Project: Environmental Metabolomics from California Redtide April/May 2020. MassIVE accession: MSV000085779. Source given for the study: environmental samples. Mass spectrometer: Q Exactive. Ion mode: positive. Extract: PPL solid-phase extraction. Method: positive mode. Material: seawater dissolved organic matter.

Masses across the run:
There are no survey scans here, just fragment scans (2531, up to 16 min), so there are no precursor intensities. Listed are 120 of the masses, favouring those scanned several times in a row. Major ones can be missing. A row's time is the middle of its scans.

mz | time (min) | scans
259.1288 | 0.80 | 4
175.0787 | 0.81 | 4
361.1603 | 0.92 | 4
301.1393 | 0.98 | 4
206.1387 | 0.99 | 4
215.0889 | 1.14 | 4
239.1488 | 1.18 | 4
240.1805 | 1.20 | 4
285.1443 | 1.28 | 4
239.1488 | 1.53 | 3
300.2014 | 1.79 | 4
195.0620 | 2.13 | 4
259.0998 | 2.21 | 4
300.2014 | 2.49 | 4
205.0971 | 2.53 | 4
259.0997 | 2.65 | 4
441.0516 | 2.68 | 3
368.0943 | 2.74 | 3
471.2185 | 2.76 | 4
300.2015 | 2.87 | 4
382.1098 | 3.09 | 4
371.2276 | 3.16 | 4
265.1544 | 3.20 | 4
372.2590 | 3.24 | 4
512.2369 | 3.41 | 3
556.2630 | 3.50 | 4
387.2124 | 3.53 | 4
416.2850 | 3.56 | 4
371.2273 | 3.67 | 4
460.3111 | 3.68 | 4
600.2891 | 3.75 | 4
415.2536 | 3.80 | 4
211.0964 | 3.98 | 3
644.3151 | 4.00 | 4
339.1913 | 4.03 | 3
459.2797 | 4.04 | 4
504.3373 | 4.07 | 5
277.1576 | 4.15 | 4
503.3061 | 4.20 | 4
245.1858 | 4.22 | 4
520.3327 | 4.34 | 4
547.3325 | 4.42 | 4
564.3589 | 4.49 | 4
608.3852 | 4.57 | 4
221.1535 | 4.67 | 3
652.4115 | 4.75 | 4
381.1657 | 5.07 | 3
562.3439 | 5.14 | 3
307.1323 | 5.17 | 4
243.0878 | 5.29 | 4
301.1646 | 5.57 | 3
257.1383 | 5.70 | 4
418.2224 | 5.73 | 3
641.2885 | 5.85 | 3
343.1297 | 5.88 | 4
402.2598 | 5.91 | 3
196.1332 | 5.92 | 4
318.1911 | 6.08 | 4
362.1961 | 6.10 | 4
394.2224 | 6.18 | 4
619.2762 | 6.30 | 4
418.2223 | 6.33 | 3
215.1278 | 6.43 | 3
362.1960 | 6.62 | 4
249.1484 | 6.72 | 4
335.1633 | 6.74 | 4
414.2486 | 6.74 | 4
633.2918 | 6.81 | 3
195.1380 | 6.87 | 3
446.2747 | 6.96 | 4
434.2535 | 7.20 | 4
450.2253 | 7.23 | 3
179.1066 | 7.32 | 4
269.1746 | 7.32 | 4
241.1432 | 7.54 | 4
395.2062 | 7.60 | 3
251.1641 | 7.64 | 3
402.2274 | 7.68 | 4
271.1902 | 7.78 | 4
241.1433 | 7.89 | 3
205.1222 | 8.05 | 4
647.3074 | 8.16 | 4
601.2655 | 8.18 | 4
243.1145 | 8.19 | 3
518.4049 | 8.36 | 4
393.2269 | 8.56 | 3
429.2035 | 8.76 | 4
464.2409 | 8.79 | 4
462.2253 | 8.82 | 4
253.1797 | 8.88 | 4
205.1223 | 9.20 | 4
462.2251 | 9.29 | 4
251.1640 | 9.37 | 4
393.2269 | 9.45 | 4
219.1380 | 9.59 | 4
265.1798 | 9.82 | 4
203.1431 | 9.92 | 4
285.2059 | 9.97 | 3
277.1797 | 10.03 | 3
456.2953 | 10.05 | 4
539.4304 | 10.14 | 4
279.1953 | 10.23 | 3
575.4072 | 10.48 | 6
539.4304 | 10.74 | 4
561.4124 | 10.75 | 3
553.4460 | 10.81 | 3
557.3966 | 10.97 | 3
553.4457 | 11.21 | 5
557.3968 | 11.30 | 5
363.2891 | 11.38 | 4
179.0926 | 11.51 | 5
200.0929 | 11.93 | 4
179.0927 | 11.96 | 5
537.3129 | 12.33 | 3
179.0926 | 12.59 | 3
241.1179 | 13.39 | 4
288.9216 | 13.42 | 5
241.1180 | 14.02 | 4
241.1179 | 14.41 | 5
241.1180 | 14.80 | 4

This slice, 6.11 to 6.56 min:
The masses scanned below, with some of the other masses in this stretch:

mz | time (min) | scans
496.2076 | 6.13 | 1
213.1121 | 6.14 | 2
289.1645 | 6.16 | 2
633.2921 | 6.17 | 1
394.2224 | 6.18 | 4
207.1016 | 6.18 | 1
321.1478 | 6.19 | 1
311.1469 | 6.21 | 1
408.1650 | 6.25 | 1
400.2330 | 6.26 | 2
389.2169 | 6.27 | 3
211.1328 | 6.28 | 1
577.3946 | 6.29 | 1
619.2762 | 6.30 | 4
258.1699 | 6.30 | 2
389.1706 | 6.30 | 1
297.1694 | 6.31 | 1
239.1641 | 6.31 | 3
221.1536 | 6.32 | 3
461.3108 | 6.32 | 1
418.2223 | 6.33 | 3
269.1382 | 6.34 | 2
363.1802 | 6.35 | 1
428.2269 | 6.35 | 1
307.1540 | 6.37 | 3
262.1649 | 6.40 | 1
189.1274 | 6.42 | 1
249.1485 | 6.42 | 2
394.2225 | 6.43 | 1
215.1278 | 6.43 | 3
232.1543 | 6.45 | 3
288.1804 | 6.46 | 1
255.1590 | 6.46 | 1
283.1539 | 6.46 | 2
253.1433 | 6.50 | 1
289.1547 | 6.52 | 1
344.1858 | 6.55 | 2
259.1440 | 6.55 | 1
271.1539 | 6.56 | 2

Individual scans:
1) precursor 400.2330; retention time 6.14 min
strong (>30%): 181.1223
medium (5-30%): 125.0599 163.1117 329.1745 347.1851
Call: Likely formula C20H30O7 ([M+NH4]+, ion C20H34NO7+). A better scan would help confirm this.
Annotated peaks:
  125.0599: C7H9O2+
  163.1117: C11H15O+
  181.1223: C11H17O2+
  329.1745: C20H25O4+
  347.1851: C20H27O5+ loss of 2 H2O + NH3

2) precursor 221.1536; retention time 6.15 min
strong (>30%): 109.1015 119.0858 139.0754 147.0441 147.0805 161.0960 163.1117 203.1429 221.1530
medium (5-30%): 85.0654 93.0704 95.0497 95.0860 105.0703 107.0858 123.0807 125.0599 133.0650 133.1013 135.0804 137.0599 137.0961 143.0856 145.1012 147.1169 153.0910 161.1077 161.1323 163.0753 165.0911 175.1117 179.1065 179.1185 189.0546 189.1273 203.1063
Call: Composition C14H21O2+; not identified further.
Annotated peaks:
  85.0654: C5H9O+
  93.0704: C7H9+
  95.0497: C6H7O+
  95.0860: C7H11+
  105.0703: C8H9+
  107.0858: C8H11+
  109.1015: C8H13+
  119.0858: C9H11+
  125.0599: C7H9O2+ loss of C7H12
  133.0650: C9H9O+ loss of C5H12O
  135.0804: C9H11O+ loss of C5H10O
  137.0599: C8H9O2+ loss of C6H12
  137.0961: C9H13O+ loss of C5H8O
  139.0754: C8H11O2+ loss of C6H10
  143.0856: C11H11+
  147.0805: C10H11O+ loss of C4H10O
  147.1169: C11H15+ loss of C3H6O2
  153.0910: C9H13O2+ loss of C5H8
  161.0960: C11H13O+ loss of C3H8O
  161.1323: C12H17+ loss of C2H4O2
  163.0753: C10H11O2+ loss of C4H10
  163.1117: C11H15O+ loss of C3H6O
  165.0911: C10H13O2+ loss of C4H8
  175.1117: C12H15O+ loss of C2H6O
  179.1065: C11H15O2+ loss of C3H6
  189.1273: C13H17O+ loss of CH4O
  203.1429: C14H19O+ loss of H2O
  221.1530: precursor

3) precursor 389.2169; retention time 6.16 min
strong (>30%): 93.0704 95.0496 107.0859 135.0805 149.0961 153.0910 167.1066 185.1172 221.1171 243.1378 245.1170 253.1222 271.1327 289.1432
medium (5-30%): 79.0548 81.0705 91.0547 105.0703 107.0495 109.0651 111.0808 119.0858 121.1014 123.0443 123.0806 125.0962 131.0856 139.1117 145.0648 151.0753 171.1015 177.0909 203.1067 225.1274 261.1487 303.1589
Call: Likely formula C19H32O8 ([M+H]+, ion C19H33O8+).
Annotated peaks:
  79.0548: C6H7+
  81.0705: C6H9+
  91.0547: C7H7+
  93.0704: C7H9+
  95.0496: C6H7O+
  105.0703: C8H9+
  107.0495: C7H7O+
  107.0859: C8H11+
  109.0651: C7H9O+
  111.0808: C7H11O+
  119.0858: C9H11+
  123.0443: C7H7O2+
  125.0962: C8H13O+
  131.0856: C10H11+
  135.0805: C9H11O+
  139.1117: C9H15O+
  145.0648: C10H9O+
  149.0961: C10H13O+
  151.0753: C9H11O2+
  153.0910: C9H13O2+
  167.1066: C10H15O2+
  171.1015: C9H15O3+
  177.0909: C11H13O2+
  185.1172: C10H17O3+
  203.1067: C13H15O2+
  225.1274: C16H17O+
  243.1378: C16H19O2+
  261.1487: C16H21O3+
  271.1327: C17H19O3+
  289.1432: C17H21O4+
  303.1589: C18H23O4+

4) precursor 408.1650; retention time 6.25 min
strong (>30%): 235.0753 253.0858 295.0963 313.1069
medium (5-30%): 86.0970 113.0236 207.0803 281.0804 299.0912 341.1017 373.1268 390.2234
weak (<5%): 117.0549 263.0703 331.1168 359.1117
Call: Likely formula C20H22O8 ([M+NH4]+, ion C20H26NO8+).

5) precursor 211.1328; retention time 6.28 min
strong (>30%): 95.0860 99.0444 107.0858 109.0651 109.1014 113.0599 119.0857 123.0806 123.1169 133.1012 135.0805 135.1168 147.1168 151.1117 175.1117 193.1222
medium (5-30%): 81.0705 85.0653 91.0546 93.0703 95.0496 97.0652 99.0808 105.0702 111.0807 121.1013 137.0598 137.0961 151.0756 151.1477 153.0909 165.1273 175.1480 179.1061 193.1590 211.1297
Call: Likely formula C12H18O3 ([M+H]+, ion C12H19O3+).
Annotated peaks:
  81.0705: C6H9+
  85.0653: C5H9O+
  91.0546: C7H7+
  93.0703: C7H9+
  95.0496: C6H7O+
  95.0860: C7H11+
  97.0652: C6H9O+
  99.0444: C5H7O2+
  99.0808: C6H11O+
  105.0702: C8H9+
  107.0858: C8H11+
  109.0651: C7H9O+
  109.1014: C8H13+
  111.0807: C7H11O+
  113.0599: C6H9O2+ loss of C6H10O
  119.0857: C9H11+ loss of C3H8O3
  123.1169: C9H15+ loss of C3H4O3
  135.0805: C9H11O+ loss of C3H8O2
  135.1168: C10H15+ loss of C2H4O3
  137.0598: C8H9O2+ loss of C4H10O
  137.0961: C9H13O+ loss of C3H6O2
  147.1168: C11H15+ loss of CH2O2 + H2O
  151.0756: C9H11O2+ loss of C3H8O
  151.1117: C10H15O+ loss of C2H4O2
  153.0909: C9H13O2+ loss of C3H6O
  165.1273: C11H17O+ loss of CH2O2
  175.1117: C12H15O+ loss of 2 H2O
  179.1061: C11H15O2+ loss of CH4O
  193.1222: C12H17O2+ loss of H2O

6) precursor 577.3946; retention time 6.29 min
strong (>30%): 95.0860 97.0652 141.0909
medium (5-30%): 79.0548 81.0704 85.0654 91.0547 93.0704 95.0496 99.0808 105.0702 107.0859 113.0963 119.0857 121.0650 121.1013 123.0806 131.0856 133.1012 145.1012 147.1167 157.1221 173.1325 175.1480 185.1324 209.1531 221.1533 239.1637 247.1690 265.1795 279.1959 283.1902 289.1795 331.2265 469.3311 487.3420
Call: Candidate ion formulas, none certain: C30H57O10+, score 0.84. If right, neutral C30H56O10, [M+H]+. If C30H57O10+: peaks explained: 487.3420 C30H47O5+, 289.1795 C18H25O3+, 283.1902 C16H27O4+, 279.1959 C17H27O3+, 265.1795 C16H25O3+, 247.1690 C16H23O2+, 239.1637 C14H23O3+, 221.1533 C14H21O2+, 209.1531 C13H21O2+, 185.1324 C14H17+, 175.1480 C13H19+, 173.1325 C13H17+, 157.1221 C9H17O2+, 147.1167 C11H15+, 141.0909 C8H13O2+, 131.0856 C10H11+, 121.0650 C8H9O+, 119.0857 C9H11+, 113.0963 C7H13O+, 107.0859 C8H11+, 105.0702 C8H9+, 99.0808 C6H11O+, 97.0652 C6H9O+, 95.0860 C7H11+, 95.0496 C6H7O+, 93.0704 C7H9+, 91.0547 C7H7+, 85.0654 C5H9O+, 81.0704 C6H9+, 79.0548 C6H7+. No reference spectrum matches.

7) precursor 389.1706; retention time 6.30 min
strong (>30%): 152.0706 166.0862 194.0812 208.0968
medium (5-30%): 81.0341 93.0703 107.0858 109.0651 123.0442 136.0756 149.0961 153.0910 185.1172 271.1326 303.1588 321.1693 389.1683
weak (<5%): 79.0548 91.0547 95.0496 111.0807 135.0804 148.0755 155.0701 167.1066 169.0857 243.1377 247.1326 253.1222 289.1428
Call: Likely formula C20H24N2O6 ([M+H]+, ion C20H25N2O6+).
Annotated peaks:
  79.0548: C6H7+
  81.0341: C5H5O+
  91.0547: C7H7+
  93.0703: C7H9+
  95.0496: C6H7O+
  107.0858: C8H11+
  109.0651: C7H9O+
  111.0807: C7H11O+
  123.0442: C7H7O2+
  135.0804: C9H11O+
  136.0756: C8H10NO+
  148.0755: C9H10NO+
  149.0961: C10H13O+
  152.0706: C8H10NO2+
  153.0910: C9H13O2+
  155.0701: C8H11O3+
  166.0862: C9H12NO2+
  167.1066: C10H15O2+
  169.0857: C9H13O3+
  185.1172: C10H17O3+
  194.0812: C10H12NO3+
  208.0968: C11H14NO3+
  243.1377: C16H19O2+
  247.1326: C15H19O3+
  253.1222: C17H17O2+
  271.1326: C17H19O3+
  303.1588: C18H23O4+ loss of C2H2N2O2
  321.1693: C18H25O5+ loss of C2N2O
  389.1683: precursor
Candidates for C20H24N2O6 [M+H]+, with the chance of each:
  0.45 COC(=O)CCc1c(Cc2[nH]c(C=O)c(C)c2CCC(=O)O)[nH]c(C=O)c1C
  0.55 none of these

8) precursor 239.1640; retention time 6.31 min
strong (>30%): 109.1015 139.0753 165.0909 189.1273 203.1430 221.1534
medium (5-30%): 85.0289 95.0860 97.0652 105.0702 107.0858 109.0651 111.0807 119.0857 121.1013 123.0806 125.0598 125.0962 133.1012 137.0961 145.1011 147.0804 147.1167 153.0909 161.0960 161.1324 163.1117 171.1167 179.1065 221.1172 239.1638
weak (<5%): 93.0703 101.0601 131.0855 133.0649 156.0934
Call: Likely formula C14H22O3 ([M+H]+, ion C14H23O3+).
Annotated peaks:
  85.0289: C4H5O2+
  93.0703: C7H9+
  95.0860: C7H11+
  97.0652: C6H9O+
  101.0601: C5H9O2+
  105.0702: C8H9+
  107.0858: C8H11+
  109.0651: C7H9O+
  109.1015: C8H13+
  111.0807: C7H11O+
  119.0857: C9H11+
  125.0598: C7H9O2+
  125.0962: C8H13O+
  131.0855: C10H11+
  137.0961: C9H13O+
  139.0753: C8H11O2+
  147.1167: C11H15+ loss of C3H8O3
  153.0909: C9H13O2+ loss of C5H10O
  161.0960: C11H13O+
  161.1324: C12H17+ loss of C2H6O3
  163.1117: C11H15O+ loss of C3H8O2
  165.0909: C10H13O2+ loss of C4H10O
  171.1167: C13H15+
  179.1065: C11H15O2+ loss of C3H8O
  189.1273: C13H17O+
  203.1430: C14H19O+ loss of 2 H2O
  221.1534: C14H21O2+ loss of H2O
  239.1638: precursor

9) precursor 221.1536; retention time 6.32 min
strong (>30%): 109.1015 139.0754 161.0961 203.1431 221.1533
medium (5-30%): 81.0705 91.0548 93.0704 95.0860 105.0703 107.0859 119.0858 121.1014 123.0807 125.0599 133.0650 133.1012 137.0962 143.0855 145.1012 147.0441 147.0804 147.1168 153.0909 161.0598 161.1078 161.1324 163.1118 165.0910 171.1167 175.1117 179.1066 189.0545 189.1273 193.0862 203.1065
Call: Elutes with scan 8, and together they fit one molecule, C14H22O3, as [M+H]+ there and [M+H-H2O]+ here. The ion is then C14H21O2+.
Annotated peaks:
  81.0705: C6H9+
  91.0548: C7H7+
  93.0704: C7H9+
  95.0860: C7H11+
  105.0703: C8H9+
  107.0859: C8H11+
  109.1015: C8H13+
  119.0858: C9H11+
  125.0599: C7H9O2+ loss of C7H12
  133.0650: C9H9O+ loss of C5H12O
  137.0962: C9H13O+ loss of C5H8O
  139.0754: C8H11O2+ loss of C6H10
  143.0855: C11H11+
  147.0804: C10H11O+ loss of C4H10O
  147.1168: C11H15+ loss of C3H6O2
  153.0909: C9H13O2+ loss of C5H8
  161.0961: C11H13O+ loss of C3H8O
  161.1324: C12H17+ loss of C2H4O2
  163.1118: C11H15O+ loss of C3H6O
  165.0910: C10H13O2+ loss of C4H8
  171.1167: C13H15+
  175.1117: C12H15O+ loss of C2H6O
  179.1066: C11H15O2+ loss of C3H6
  189.1273: C13H17O+ loss of CH4O
  203.1431: C14H19O+ loss of H2O
  221.1533: precursor

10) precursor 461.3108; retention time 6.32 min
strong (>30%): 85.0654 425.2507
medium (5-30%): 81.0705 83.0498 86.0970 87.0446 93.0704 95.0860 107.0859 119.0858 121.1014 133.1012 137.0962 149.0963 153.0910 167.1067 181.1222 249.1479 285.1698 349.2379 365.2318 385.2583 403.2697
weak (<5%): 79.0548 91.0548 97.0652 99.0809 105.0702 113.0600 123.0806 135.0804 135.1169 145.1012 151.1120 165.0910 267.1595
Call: Small ions: 149.0963 C10H13O+, 137.0962 C9H13O+, 119.0858 C9H11+, 107.0859 C8H11+, 95.0860 C7H11+, 93.0704 C7H9+, 87.0446 C4H7O2+, 86.0970 C5H12N+, 85.0654 C5H9O+. No formula scored well. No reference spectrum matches.

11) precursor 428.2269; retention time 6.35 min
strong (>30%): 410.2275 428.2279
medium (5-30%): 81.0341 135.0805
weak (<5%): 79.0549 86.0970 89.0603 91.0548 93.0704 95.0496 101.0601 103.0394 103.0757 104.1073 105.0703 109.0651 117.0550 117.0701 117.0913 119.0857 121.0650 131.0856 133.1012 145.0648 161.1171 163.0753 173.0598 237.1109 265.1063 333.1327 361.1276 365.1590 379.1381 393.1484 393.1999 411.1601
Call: Small ions: 135.0805 C9H11O+, 121.0650 C8H9O+, 119.0857 C9H11+, 117.0913 C6H13O2+, 117.0701 C9H9+, 117.0550 C5H9O3+, 105.0703 C8H9+, 104.1073 C5H14NO+, 103.0757 C5H11O2+, 101.0601 C5H9O2+, 95.0496 C6H7O+, 93.0704 C7H9+, 91.0548 C7H7+, 89.0603 C4H9O2+. No formula scored well. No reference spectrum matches.

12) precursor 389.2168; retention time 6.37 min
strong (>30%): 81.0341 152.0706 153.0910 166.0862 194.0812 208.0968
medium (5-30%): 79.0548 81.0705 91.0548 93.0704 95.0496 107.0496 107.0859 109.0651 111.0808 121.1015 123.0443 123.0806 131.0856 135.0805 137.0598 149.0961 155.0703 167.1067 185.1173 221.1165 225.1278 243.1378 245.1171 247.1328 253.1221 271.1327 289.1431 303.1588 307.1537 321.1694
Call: Small ions: 155.0703 C8H11O3+, 152.0706 C8H10NO2+, 149.0961 C10H13O+, 135.0805 C9H11O+, 131.0856 C10H11+, 123.0443 C7H7O2+, 111.0808 C7H11O+, 109.0651 C7H9O+, 107.0859 C8H11+, 107.0496 C7H7O+, 95.0496 C6H7O+, 93.0704 C7H9+, 91.0548 C7H7+. No formula scored well. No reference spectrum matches.

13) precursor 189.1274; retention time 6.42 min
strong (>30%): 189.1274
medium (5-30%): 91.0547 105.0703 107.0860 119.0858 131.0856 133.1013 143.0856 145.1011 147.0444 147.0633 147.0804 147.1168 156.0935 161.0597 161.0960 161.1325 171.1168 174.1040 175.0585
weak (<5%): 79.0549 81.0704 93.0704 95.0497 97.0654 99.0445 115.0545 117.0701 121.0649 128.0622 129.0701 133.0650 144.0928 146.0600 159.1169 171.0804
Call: Composition C13H17O+; not identified further.
Annotated peaks:
  79.0549: C6H7+
  81.0704: C6H9+
  91.0547: C7H7+ loss of C6H10O
  93.0704: C7H9+ loss of C6H8O
  95.0497: C6H7O+ loss of C7H10
  97.0654: C6H9O+ loss of C7H8
  105.0703: C8H9+ loss of C5H8O
  107.0860: C8H11+ loss of C5H6O
  115.0545: C9H7+ loss of C4H10O
  117.0701: C9H9+ loss of C4H8O
  119.0858: C9H11+ loss of C4H6O
  121.0649: C8H9O+ loss of C5H8
  128.0622: C10H8+•
  129.0701: C10H9+ loss of C3H8O
  131.0856: C10H11+ loss of C3H6O
  133.0650: C9H9O+ loss of C4H8
  143.0856: C11H11+ loss of C2H6O
  144.0928: C11H12+•
  147.0804: C10H11O+ loss of C3H6
  147.1168: C11H15+ loss of C2H2O
  156.0935: C12H12+•
  159.1169: C12H15+ loss of CH2O
  161.0960: C11H13O+ loss of C2H4
  161.1325: C12H17+ loss of CO
  171.1168: C13H15+ loss of H2O
  174.1040: C12H14O+•
  189.1274: precursor

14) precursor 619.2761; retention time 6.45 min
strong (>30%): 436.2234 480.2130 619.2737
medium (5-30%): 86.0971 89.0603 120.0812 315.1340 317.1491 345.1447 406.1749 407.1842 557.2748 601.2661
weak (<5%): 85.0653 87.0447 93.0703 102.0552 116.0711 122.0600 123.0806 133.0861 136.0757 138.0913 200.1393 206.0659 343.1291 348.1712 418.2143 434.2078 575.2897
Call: Likely formula C33H38N4O8 ([M+H]+, ion C33H39N4O8+).
Annotated peaks:
  85.0653: C5H9O+
  86.0971: C5H12N+
  87.0447: C4H7O2+
  93.0703: C7H9+
  102.0552: C4H8NO2+
  116.0711: C5H10NO2+
  120.0812: C8H10N+
  122.0600: C7H8NO+
  136.0757: C8H10NO+
  138.0913: C8H12NO+
  200.1393: C9H18N3O2+
  206.0659: C7H12NO6+
  315.1340: C17H19N2O4+
  317.1491: C17H21N2O4+
  343.1291: C18H19N2O5+
  345.1447: C18H21N2O5+
  348.1712: C21H22N3O2+
  406.1749: C20H26N2O7+•
  434.2078: C25H28N3O4+
  436.2234: C25H30N3O4+
  480.2130: C26H30N3O6+
  601.2661: C33H37N4O7+ loss of H2O
  619.2737: precursor

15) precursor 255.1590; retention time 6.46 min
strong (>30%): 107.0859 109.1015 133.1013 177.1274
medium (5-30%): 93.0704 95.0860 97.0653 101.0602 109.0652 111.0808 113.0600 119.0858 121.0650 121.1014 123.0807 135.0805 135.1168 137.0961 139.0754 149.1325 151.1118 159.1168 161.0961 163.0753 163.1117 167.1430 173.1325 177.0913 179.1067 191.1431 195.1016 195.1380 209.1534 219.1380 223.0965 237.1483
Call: Likely formula C14H22O4 ([M+H]+, ion C14H23O4+).
Annotated peaks:
  93.0704: C7H9+
  95.0860: C7H11+
  97.0653: C6H9O+
  101.0602: C5H9O2+
  107.0859: C8H11+
  109.0652: C7H9O+
  109.1015: C8H13+
  111.0808: C7H11O+
  113.0600: C6H9O2+
  119.0858: C9H11+
  121.0650: C8H9O+
  135.0805: C9H11O+
  135.1168: C10H15+
  137.0961: C9H13O+
  139.0754: C8H11O2+
  149.1325: C11H17+
  151.1118: C10H15O+
  159.1168: C12H15+
  161.0961: C11H13O+
  163.1117: C11H15O+ loss of C3H8O3
  167.1430: C11H19O+ loss of C3H4O3
  173.1325: C13H17+
  177.0913: C11H13O2+
  177.1274: C12H17O+ loss of C2H6O3
  179.1067: C11H15O2+ loss of C3H8O2
  191.1431: C13H19O+ loss of CH2O2 + H2O
  195.1016: C11H15O3+ loss of C3H8O
  195.1380: C12H19O2+ loss of C2H4O2
  209.1534: C13H21O2+ loss of CH2O2
  219.1380: C14H19O2+ loss of 2 H2O
  237.1483: C14H21O3+ loss of H2O
Candidates for C14H22O4 [M+H]+, with the chance of each:
  0.07 CC1CCC2C(C)(O)OC3OC4(C)CCC1C32O4
  0.05 CC1CCC2C(C)OC3OC4(C)CCC1C32OO4
  0.03 CC1=CC23OOC1(C)OC2(C)C(O)CCC3(C)C
  0.85 none of these

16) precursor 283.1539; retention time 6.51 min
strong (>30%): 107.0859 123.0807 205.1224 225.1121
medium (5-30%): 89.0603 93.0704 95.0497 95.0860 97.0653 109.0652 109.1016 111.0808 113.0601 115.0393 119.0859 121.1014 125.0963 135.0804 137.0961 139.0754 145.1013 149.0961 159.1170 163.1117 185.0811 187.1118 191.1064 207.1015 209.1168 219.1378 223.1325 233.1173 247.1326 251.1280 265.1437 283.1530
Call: Likely formula C15H22O5 ([M+H]+, ion C15H23O5+).
Annotated peaks:
  89.0603: C4H9O2+
  93.0704: C7H9+
  95.0497: C6H7O+
  95.0860: C7H11+
  97.0653: C6H9O+
  107.0859: C8H11+
  109.0652: C7H9O+
  109.1016: C8H13+
  111.0808: C7H11O+
  113.0601: C6H9O2+
  115.0393: C5H7O3+
  119.0859: C9H11+
  125.0963: C8H13O+
  135.0804: C9H11O+
  137.0961: C9H13O+
  139.0754: C8H11O2+
  149.0961: C10H13O+
  159.1170: C12H15+
  163.1117: C11H15O+
  185.0811: C9H13O4+ loss of C6H10O
  187.1118: C13H15O+
  191.1064: C12H15O2+ loss of C3H8O3
  205.1224: C13H17O2+ loss of C2H6O3
  207.1015: C12H15O3+ loss of C3H8O2
  209.1168: C12H17O3+ loss of C3H6O2
  219.1378: C14H19O2+ loss of CH2O2 + H2O
  223.1325: C13H19O3+ loss of C2H4O2
  225.1121: C12H17O4+ loss of C3H6O
  233.1173: C14H17O3+
  247.1326: C15H19O3+ loss of 2 H2O
  251.1280: C14H19O4+ loss of CH4O
  265.1437: C15H21O4+ loss of H2O
  283.1530: precursor
Candidates for C15H22O5 [M+H]+, with the chance of each:
  0.35 artemisinin, CC1CCC2C(C)C(=O)OC3OC4(C)CCC1C32OO4
  0.11 CC1CCC2CC(=O)OC3(C)OC4(C)CCC1C23OO4
  0.10 CC1CCC2C(C)C(=O)OC3OC4CC1C32OC4(C)O
  0.44 none of these

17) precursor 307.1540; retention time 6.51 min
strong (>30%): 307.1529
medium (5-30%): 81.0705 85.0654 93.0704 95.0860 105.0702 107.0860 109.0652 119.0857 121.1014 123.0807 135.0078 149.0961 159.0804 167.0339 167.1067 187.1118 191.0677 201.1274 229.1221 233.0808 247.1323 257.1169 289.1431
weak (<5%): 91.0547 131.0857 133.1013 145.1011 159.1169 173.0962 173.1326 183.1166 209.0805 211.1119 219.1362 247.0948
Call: Likely formula C17H22O5 ([M+H]+, ion C17H23O5+).
Annotated peaks:
  81.0705: C6H9+
  85.0654: C5H9O+
  91.0547: C7H7+
  93.0704: C7H9+
  95.0860: C7H11+
  105.0702: C8H9+
  107.0860: C8H11+
  109.0652: C7H9O+
  119.0857: C9H11+
  131.0857: C10H11+
  149.0961: C10H13O+
  159.0804: C11H11O+
  159.1169: C12H15+
  167.0339: C8H7O4+
  167.1067: C10H15O2+
  173.0962: C12H13O+
  173.1326: C13H17+
  183.1166: C14H15+
  187.1118: C13H15O+
  201.1274: C14H17O+
  209.0805: C11H13O4+ loss of C6H10O
  211.1119: C15H15O+
  229.1221: C15H17O2+ loss of C2H6O3
  233.0808: C13H13O4+ loss of C4H10O
  247.1323: C15H19O3+ loss of C2H4O2
  257.1169: C16H17O3+
  289.1431: C17H21O4+ loss of H2O
  307.1529: precursor

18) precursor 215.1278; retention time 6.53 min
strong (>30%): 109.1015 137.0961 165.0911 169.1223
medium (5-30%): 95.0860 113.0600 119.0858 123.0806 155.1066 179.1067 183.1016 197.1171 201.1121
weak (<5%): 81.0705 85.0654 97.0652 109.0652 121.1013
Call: Composition C11H19O4+; not identified further.
Annotated peaks:
  81.0705: C6H9+
  85.0654: C5H9O+
  95.0860: C7H11+
  97.0652: C6H9O+
  109.0652: C7H9O+
  109.1015: C8H13+
  113.0600: C6H9O2+
  119.0858: C9H11+
  137.0961: C9H13O+ loss of C2H6O3
  155.1066: C9H15O2+ loss of C2H4O2
  165.0911: C10H13O2+
  169.1223: C10H17O2+ loss of CH2O2
  179.1067: C11H15O2+ loss of 2 H2O
  183.1016: C10H15O3+ loss of CH4O
  197.1171: C11H17O3+ loss of H2O
  201.1121: C10H17O4+ loss of CH2

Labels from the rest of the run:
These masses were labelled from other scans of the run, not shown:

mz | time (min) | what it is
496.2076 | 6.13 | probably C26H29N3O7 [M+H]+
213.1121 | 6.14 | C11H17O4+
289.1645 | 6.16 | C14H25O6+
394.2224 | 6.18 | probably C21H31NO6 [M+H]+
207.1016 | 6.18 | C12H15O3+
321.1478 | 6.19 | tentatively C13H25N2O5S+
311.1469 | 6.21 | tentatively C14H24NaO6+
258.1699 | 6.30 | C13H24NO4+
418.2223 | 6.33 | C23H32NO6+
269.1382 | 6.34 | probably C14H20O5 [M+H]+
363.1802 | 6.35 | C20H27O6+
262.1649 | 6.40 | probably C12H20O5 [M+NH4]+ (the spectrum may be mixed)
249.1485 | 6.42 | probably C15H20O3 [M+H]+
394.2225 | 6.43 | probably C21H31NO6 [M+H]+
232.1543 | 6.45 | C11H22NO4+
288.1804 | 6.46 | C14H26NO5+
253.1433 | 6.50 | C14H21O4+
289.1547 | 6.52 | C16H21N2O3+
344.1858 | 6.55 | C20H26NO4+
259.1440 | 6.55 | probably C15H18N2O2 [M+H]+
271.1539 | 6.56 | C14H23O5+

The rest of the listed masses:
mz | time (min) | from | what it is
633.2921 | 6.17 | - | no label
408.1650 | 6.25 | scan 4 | probably C20H22O8 [M+NH4]+
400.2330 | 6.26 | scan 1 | probably C20H30O7 [M+NH4]+
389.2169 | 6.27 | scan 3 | probably C19H32O8 [M+H]+
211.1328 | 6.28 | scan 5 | probably C12H18O3 [M+H]+
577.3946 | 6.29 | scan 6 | no label
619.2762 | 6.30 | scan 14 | probably C33H38N4O8 [M+H]+
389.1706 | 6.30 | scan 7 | probably C20H24N2O6 [M+H]+
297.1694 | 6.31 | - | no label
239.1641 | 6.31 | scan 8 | probably C14H22O3 [M+H]+
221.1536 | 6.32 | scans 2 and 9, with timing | probably [M+H-H2O]+ of the molecule that gives 239.1641 (C14H22O3)
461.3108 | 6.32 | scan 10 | no label
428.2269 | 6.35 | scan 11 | no label
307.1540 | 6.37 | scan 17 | probably C17H22O5 [M+H]+
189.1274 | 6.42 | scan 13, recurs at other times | C13H17O+ (perhaps background, or a peak's tail)
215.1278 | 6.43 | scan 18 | C11H19O4+
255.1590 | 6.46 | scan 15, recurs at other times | probably C14H22O4 [M+H]+ (perhaps background, or a peak's tail)
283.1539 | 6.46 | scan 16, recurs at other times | probably C15H22O5 [M+H]+ (perhaps background, or a peak's tail)

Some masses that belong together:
- At 6.31 min, 2 masses probably come from one molecule, C14H22O3: 239.1641 [M+H]+ and 221.1536 [M+H-H2O]+.